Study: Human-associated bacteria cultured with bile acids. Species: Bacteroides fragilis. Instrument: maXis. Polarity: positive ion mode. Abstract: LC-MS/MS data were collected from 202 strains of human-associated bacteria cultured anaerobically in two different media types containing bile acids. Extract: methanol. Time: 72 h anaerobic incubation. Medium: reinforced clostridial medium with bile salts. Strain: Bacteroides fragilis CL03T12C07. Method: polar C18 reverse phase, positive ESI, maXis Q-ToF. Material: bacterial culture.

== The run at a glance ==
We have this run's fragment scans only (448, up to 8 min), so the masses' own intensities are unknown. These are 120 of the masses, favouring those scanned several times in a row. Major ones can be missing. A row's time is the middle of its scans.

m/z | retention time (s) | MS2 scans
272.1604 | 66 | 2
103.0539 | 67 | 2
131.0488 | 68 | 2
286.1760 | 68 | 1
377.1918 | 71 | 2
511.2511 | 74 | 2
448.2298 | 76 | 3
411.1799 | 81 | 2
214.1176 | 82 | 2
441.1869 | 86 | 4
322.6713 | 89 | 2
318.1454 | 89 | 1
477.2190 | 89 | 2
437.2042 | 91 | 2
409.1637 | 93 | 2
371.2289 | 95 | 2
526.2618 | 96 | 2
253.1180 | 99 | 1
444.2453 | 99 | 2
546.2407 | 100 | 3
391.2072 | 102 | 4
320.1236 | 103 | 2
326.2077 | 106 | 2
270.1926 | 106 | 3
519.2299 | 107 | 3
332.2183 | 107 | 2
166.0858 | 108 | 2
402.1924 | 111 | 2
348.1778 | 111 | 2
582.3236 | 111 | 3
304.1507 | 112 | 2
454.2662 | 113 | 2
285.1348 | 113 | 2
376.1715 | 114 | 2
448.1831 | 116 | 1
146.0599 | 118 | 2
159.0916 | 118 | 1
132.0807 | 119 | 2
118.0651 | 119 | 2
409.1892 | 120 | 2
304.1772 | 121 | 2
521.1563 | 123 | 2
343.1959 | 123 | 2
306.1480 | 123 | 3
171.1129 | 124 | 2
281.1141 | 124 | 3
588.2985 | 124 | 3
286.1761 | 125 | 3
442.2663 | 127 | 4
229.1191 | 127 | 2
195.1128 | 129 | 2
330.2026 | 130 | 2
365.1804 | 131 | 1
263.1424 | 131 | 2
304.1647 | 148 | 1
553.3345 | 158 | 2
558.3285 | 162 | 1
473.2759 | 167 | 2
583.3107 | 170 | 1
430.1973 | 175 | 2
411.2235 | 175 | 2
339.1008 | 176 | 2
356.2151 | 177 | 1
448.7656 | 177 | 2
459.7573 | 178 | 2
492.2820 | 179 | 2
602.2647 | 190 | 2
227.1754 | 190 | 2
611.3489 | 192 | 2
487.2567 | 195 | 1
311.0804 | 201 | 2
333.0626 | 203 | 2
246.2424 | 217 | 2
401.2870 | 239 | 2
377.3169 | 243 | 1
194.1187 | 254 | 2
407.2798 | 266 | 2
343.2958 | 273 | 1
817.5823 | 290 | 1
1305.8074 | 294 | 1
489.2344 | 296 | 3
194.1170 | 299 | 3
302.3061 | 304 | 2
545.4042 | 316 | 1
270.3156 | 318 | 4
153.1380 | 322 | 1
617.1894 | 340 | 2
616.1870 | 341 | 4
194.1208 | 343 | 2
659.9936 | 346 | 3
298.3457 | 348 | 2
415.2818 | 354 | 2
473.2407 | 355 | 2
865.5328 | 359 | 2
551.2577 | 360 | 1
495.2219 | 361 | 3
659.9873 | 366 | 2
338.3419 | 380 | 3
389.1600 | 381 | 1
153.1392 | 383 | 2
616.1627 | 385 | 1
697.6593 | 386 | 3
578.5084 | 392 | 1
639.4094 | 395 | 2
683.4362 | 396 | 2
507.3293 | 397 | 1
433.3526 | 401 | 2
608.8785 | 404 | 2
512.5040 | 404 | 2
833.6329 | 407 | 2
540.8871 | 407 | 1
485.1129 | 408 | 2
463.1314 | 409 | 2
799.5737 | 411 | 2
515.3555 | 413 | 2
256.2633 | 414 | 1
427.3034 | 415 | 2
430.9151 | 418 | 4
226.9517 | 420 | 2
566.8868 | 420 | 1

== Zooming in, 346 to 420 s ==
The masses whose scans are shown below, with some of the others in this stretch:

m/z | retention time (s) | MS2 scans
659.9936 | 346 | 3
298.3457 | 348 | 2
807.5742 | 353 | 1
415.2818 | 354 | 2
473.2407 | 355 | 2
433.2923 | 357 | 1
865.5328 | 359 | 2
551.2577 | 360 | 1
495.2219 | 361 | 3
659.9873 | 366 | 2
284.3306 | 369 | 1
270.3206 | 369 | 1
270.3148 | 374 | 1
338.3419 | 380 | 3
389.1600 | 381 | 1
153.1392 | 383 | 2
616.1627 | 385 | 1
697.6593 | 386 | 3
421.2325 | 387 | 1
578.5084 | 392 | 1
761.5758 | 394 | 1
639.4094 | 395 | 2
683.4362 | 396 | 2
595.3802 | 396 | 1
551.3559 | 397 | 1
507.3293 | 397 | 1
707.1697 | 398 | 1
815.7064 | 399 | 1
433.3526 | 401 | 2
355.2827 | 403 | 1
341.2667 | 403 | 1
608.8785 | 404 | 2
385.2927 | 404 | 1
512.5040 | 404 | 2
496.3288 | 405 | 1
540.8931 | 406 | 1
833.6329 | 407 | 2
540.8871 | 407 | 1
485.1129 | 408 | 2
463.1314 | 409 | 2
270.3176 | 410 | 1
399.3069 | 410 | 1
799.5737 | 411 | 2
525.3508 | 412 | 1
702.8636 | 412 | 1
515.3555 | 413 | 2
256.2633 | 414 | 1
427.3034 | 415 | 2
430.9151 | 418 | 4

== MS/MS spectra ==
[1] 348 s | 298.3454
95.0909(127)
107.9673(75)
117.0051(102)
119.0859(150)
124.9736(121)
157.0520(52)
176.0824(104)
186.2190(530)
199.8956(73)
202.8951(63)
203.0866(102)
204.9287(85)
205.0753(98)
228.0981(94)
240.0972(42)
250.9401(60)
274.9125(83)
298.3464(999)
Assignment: Composition C20H44N+; not identified further. A better scan would help confirm this.

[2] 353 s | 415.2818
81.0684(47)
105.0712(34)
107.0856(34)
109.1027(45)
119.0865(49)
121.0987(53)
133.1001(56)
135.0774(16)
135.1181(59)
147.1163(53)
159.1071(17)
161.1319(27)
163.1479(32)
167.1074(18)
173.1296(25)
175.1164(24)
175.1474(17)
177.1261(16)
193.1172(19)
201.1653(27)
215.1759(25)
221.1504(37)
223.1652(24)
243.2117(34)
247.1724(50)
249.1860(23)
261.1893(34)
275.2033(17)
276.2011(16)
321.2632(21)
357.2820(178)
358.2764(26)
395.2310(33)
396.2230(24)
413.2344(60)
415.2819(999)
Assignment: Composition C24H40NaO4+; not identified further.

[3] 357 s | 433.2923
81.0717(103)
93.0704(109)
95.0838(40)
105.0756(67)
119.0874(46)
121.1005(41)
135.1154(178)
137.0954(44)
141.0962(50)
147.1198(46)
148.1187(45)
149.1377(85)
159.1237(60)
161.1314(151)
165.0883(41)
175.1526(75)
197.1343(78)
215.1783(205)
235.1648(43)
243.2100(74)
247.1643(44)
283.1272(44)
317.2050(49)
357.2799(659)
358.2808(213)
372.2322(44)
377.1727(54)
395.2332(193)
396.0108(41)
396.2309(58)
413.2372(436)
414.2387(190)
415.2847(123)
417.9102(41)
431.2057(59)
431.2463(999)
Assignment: Ion formula probably C24H42NaO5+. Another ion of the same compound would help confirm this. Much of the strong signal is not assigned to this ion.

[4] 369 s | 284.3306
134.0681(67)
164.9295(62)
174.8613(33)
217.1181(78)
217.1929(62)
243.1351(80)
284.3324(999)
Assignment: Ion formula probably C19H42N+.

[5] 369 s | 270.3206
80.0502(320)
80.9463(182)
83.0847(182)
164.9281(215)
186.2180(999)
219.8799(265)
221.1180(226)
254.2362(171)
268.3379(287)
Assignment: No confident match or formula.

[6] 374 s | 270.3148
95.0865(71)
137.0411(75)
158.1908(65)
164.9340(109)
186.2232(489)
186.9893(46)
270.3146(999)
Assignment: Ion formula probably C18H40N+.

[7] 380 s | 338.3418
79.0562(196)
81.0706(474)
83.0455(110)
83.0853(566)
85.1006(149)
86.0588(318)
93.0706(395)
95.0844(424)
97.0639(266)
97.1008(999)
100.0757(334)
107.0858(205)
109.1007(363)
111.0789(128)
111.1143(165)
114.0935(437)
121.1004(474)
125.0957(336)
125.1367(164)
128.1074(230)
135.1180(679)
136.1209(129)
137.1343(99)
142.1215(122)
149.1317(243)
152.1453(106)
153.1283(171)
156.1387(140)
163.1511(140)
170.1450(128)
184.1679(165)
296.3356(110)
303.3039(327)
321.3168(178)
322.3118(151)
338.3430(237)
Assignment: Likely formula C22H43NO ([M+H]+, ion C22H44NO+). Likely class: Fatty Acyls.
Annotated peaks:
338.3430 precursor
303.3039 C22H39+ (H2O + NH3 lost)
156.1387 C9H18NO+
149.1317 C11H17+
142.1215 C8H16NO+
128.1074 C7H14NO+
125.0957 C8H13O+
121.1004 C9H13+
109.1007 C8H13+
107.0858 C8H11+
100.0757 C5H10NO+
97.1008 C7H13+
97.0639 C6H9O+
95.0844 C7H11+
93.0706 C7H9+
85.1006 C6H13+
83.0853 C6H11+
81.0706 C6H9+

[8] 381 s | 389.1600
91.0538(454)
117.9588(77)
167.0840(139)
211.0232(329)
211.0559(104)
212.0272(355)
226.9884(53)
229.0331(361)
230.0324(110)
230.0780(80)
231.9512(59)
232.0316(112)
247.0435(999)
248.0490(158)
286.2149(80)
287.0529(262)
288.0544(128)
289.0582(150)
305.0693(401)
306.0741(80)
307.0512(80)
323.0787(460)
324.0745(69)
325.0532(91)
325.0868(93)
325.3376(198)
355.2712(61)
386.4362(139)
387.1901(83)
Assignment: Ion formula probably C21H25O7+. Much of the strong signal is not assigned to this ion.

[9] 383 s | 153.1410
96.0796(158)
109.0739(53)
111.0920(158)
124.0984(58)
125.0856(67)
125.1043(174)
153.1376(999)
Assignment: Composition C9H17N2+; not identified further.
Annotated peaks:
153.1376 precursor
111.0920 C6H11N2+ (C3H6 lost)
96.0796 C6H10N+ (C3H7N lost)

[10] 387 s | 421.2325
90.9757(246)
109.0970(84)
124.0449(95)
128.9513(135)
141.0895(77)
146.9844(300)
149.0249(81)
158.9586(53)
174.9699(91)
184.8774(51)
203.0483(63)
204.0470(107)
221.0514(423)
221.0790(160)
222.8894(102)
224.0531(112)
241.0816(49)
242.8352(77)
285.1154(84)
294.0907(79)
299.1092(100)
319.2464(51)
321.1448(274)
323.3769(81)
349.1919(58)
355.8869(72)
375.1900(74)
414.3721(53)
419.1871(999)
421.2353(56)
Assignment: Ion formula probably C18H39NaO7P+.

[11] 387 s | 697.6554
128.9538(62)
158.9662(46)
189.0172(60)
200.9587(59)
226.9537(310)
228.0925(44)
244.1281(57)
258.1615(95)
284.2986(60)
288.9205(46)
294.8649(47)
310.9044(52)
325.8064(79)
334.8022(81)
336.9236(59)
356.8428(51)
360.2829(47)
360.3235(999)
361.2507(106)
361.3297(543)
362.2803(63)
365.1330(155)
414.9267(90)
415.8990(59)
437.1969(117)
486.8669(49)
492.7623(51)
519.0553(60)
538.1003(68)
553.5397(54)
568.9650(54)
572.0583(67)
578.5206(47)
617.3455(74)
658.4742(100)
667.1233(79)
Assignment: Ion formula probably C44H86N2NaO2+. A better scan would help confirm this.
Annotated peaks:
553.5397 C36H70N2Na+

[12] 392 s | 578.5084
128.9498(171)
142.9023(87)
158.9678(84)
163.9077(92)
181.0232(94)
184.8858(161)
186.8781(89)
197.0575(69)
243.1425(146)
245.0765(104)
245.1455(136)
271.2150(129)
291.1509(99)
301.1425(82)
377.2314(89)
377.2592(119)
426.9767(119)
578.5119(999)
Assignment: Ion formula probably C34H69NNaO4+. Another ion of the same compound would help confirm this.

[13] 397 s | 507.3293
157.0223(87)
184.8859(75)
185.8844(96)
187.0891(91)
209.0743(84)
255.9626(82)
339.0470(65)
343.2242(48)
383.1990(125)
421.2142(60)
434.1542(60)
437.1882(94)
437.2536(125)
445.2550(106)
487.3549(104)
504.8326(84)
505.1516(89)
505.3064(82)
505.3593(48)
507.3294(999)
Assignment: Ion formula probably C29H47O7+. A better scan would help confirm this.

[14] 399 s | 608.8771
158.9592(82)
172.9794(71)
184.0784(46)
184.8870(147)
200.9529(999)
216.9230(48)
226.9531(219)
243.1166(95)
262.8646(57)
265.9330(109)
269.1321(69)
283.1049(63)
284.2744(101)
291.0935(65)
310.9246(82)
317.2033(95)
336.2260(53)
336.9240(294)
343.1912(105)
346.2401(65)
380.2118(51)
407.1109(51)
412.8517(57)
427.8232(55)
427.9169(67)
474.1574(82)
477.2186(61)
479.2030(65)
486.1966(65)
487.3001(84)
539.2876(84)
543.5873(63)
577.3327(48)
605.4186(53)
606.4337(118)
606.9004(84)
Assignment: Reads as inorganic or metal-containing ion. A better scan would help confirm this.

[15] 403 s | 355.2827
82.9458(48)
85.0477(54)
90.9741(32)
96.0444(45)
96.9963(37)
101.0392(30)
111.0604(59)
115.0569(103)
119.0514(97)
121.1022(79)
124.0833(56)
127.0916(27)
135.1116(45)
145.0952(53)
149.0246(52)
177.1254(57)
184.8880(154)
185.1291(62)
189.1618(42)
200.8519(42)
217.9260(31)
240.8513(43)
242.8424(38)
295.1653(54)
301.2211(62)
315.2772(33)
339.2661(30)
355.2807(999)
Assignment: By mass alone: 135.1116 C5H15N2O2+, 101.0392 C8H5+, 96.0444 C5H6NO+.

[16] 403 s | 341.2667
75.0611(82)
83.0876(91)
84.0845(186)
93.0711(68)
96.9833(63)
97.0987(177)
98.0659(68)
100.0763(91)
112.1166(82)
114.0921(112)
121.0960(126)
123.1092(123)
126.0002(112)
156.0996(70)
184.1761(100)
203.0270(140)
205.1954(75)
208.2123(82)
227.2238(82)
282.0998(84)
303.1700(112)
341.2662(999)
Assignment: Ion formula probably C20H37O4+. A better scan would help confirm this. Much of the strong signal is not assigned to this ion.

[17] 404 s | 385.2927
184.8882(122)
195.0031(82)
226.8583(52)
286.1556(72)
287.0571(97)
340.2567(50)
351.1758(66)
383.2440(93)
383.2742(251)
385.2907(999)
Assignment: Reads as siloxane background ion. A better scan would help confirm this.

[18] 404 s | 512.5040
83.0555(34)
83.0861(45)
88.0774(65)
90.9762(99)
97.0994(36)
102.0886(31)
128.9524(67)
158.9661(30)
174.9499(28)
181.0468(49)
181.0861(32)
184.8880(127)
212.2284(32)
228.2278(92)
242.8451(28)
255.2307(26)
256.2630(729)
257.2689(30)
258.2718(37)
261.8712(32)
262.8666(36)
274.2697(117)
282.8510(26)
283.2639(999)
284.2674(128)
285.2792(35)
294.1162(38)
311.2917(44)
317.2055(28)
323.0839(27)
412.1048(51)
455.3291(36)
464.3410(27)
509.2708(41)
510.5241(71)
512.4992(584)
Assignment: Composition C32H66NO3+; not identified further. A better scan would help confirm this.
Annotated peaks:
512.4992 precursor
283.2639 C18H35O2+
256.2630 C16H34NO+
83.0861 C6H11+

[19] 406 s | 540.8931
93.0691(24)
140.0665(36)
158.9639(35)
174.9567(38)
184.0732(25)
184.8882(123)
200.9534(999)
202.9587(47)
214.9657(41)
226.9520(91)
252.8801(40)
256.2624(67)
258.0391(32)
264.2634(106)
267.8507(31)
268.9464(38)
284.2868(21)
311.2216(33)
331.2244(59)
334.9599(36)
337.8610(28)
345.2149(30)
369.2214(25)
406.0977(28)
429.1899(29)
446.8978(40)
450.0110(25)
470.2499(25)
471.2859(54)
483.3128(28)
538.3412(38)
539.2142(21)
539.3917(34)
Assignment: Reads as inorganic or metal-containing ion. A better scan would help confirm this.

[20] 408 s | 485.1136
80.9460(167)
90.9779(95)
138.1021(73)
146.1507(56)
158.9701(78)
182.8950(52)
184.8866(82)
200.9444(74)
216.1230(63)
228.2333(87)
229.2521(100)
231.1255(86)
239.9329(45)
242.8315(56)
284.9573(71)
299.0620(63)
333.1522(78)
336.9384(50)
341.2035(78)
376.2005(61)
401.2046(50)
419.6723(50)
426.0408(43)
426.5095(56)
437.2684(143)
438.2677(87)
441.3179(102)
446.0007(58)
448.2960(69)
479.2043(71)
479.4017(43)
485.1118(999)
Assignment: Ion formula probably C23H21F3N2NaO3S+. Another ion of the same compound would help confirm this.

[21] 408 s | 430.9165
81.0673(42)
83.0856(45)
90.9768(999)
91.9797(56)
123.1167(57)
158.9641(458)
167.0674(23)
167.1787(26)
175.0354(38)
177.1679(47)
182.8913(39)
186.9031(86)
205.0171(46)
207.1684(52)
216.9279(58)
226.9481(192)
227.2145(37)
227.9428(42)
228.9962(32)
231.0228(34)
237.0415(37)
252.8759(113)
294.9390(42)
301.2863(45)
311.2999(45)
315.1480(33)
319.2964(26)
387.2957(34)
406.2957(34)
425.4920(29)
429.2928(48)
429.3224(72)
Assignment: Reads as salt cluster ion.

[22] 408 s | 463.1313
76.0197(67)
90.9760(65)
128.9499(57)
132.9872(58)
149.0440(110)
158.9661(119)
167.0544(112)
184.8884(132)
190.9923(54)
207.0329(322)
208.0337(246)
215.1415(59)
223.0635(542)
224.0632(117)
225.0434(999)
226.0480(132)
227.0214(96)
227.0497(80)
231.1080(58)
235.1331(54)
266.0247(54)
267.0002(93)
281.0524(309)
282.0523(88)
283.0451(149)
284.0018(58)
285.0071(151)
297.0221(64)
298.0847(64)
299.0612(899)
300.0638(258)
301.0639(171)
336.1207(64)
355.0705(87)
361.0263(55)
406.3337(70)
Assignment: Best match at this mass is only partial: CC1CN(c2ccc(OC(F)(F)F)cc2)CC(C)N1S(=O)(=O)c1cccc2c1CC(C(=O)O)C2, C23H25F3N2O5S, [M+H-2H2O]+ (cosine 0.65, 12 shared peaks).

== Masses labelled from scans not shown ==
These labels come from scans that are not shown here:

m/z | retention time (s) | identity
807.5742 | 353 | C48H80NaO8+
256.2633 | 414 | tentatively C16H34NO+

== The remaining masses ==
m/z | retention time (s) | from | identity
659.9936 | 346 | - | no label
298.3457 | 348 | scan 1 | probably C20H44N+
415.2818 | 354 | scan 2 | probably C24H40NaO4+
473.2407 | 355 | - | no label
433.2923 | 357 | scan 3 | tentatively C24H42NaO5+ (the spectrum may be mixed)
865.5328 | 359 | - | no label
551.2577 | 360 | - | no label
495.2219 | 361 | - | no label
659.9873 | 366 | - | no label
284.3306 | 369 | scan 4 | tentatively C19H42N+
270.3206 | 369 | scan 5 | no label
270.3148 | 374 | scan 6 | tentatively C18H40N+
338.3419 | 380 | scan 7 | probably C22H43NO [M+H]+
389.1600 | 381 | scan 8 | tentatively C21H25O7+ (the spectrum may be mixed)
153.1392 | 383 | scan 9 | C9H17N2+
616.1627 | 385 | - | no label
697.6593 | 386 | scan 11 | tentatively C44H86N2NaO2+
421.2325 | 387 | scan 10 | tentatively C18H39NaO7P+
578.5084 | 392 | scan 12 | tentatively C34H69NNaO4+
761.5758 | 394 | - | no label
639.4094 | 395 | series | likely a PEG-type polymer or detergent, one of a series with steps of C2H4O
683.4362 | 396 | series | likely a PEG-type polymer or detergent, one of a series with steps of C2H4O
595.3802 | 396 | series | likely a PEG-type polymer or detergent, one of a series with steps of C2H4O
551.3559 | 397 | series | likely a PEG-type polymer or detergent, one of a series with steps of C2H4O
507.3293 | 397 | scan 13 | tentatively C29H47O7+, in a PEG-type series, so probably a contaminant
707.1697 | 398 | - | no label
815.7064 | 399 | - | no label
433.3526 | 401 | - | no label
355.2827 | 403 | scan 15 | no label
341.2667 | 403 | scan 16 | tentatively C20H37O4+ (the spectrum may be mixed)
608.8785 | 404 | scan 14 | probably an inorganic or metal-containing ion
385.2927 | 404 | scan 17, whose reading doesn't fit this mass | no label
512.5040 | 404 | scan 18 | probably C32H66NO3+
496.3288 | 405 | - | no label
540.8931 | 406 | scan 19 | probably an inorganic or metal-containing ion
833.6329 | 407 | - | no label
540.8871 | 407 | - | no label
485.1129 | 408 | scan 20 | tentatively C23H21F3N2NaO3S+
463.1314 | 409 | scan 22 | no label
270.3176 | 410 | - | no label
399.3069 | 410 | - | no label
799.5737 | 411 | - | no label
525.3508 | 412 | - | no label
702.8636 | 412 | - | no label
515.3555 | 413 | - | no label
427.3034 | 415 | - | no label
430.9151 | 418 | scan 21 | probably a salt cluster ion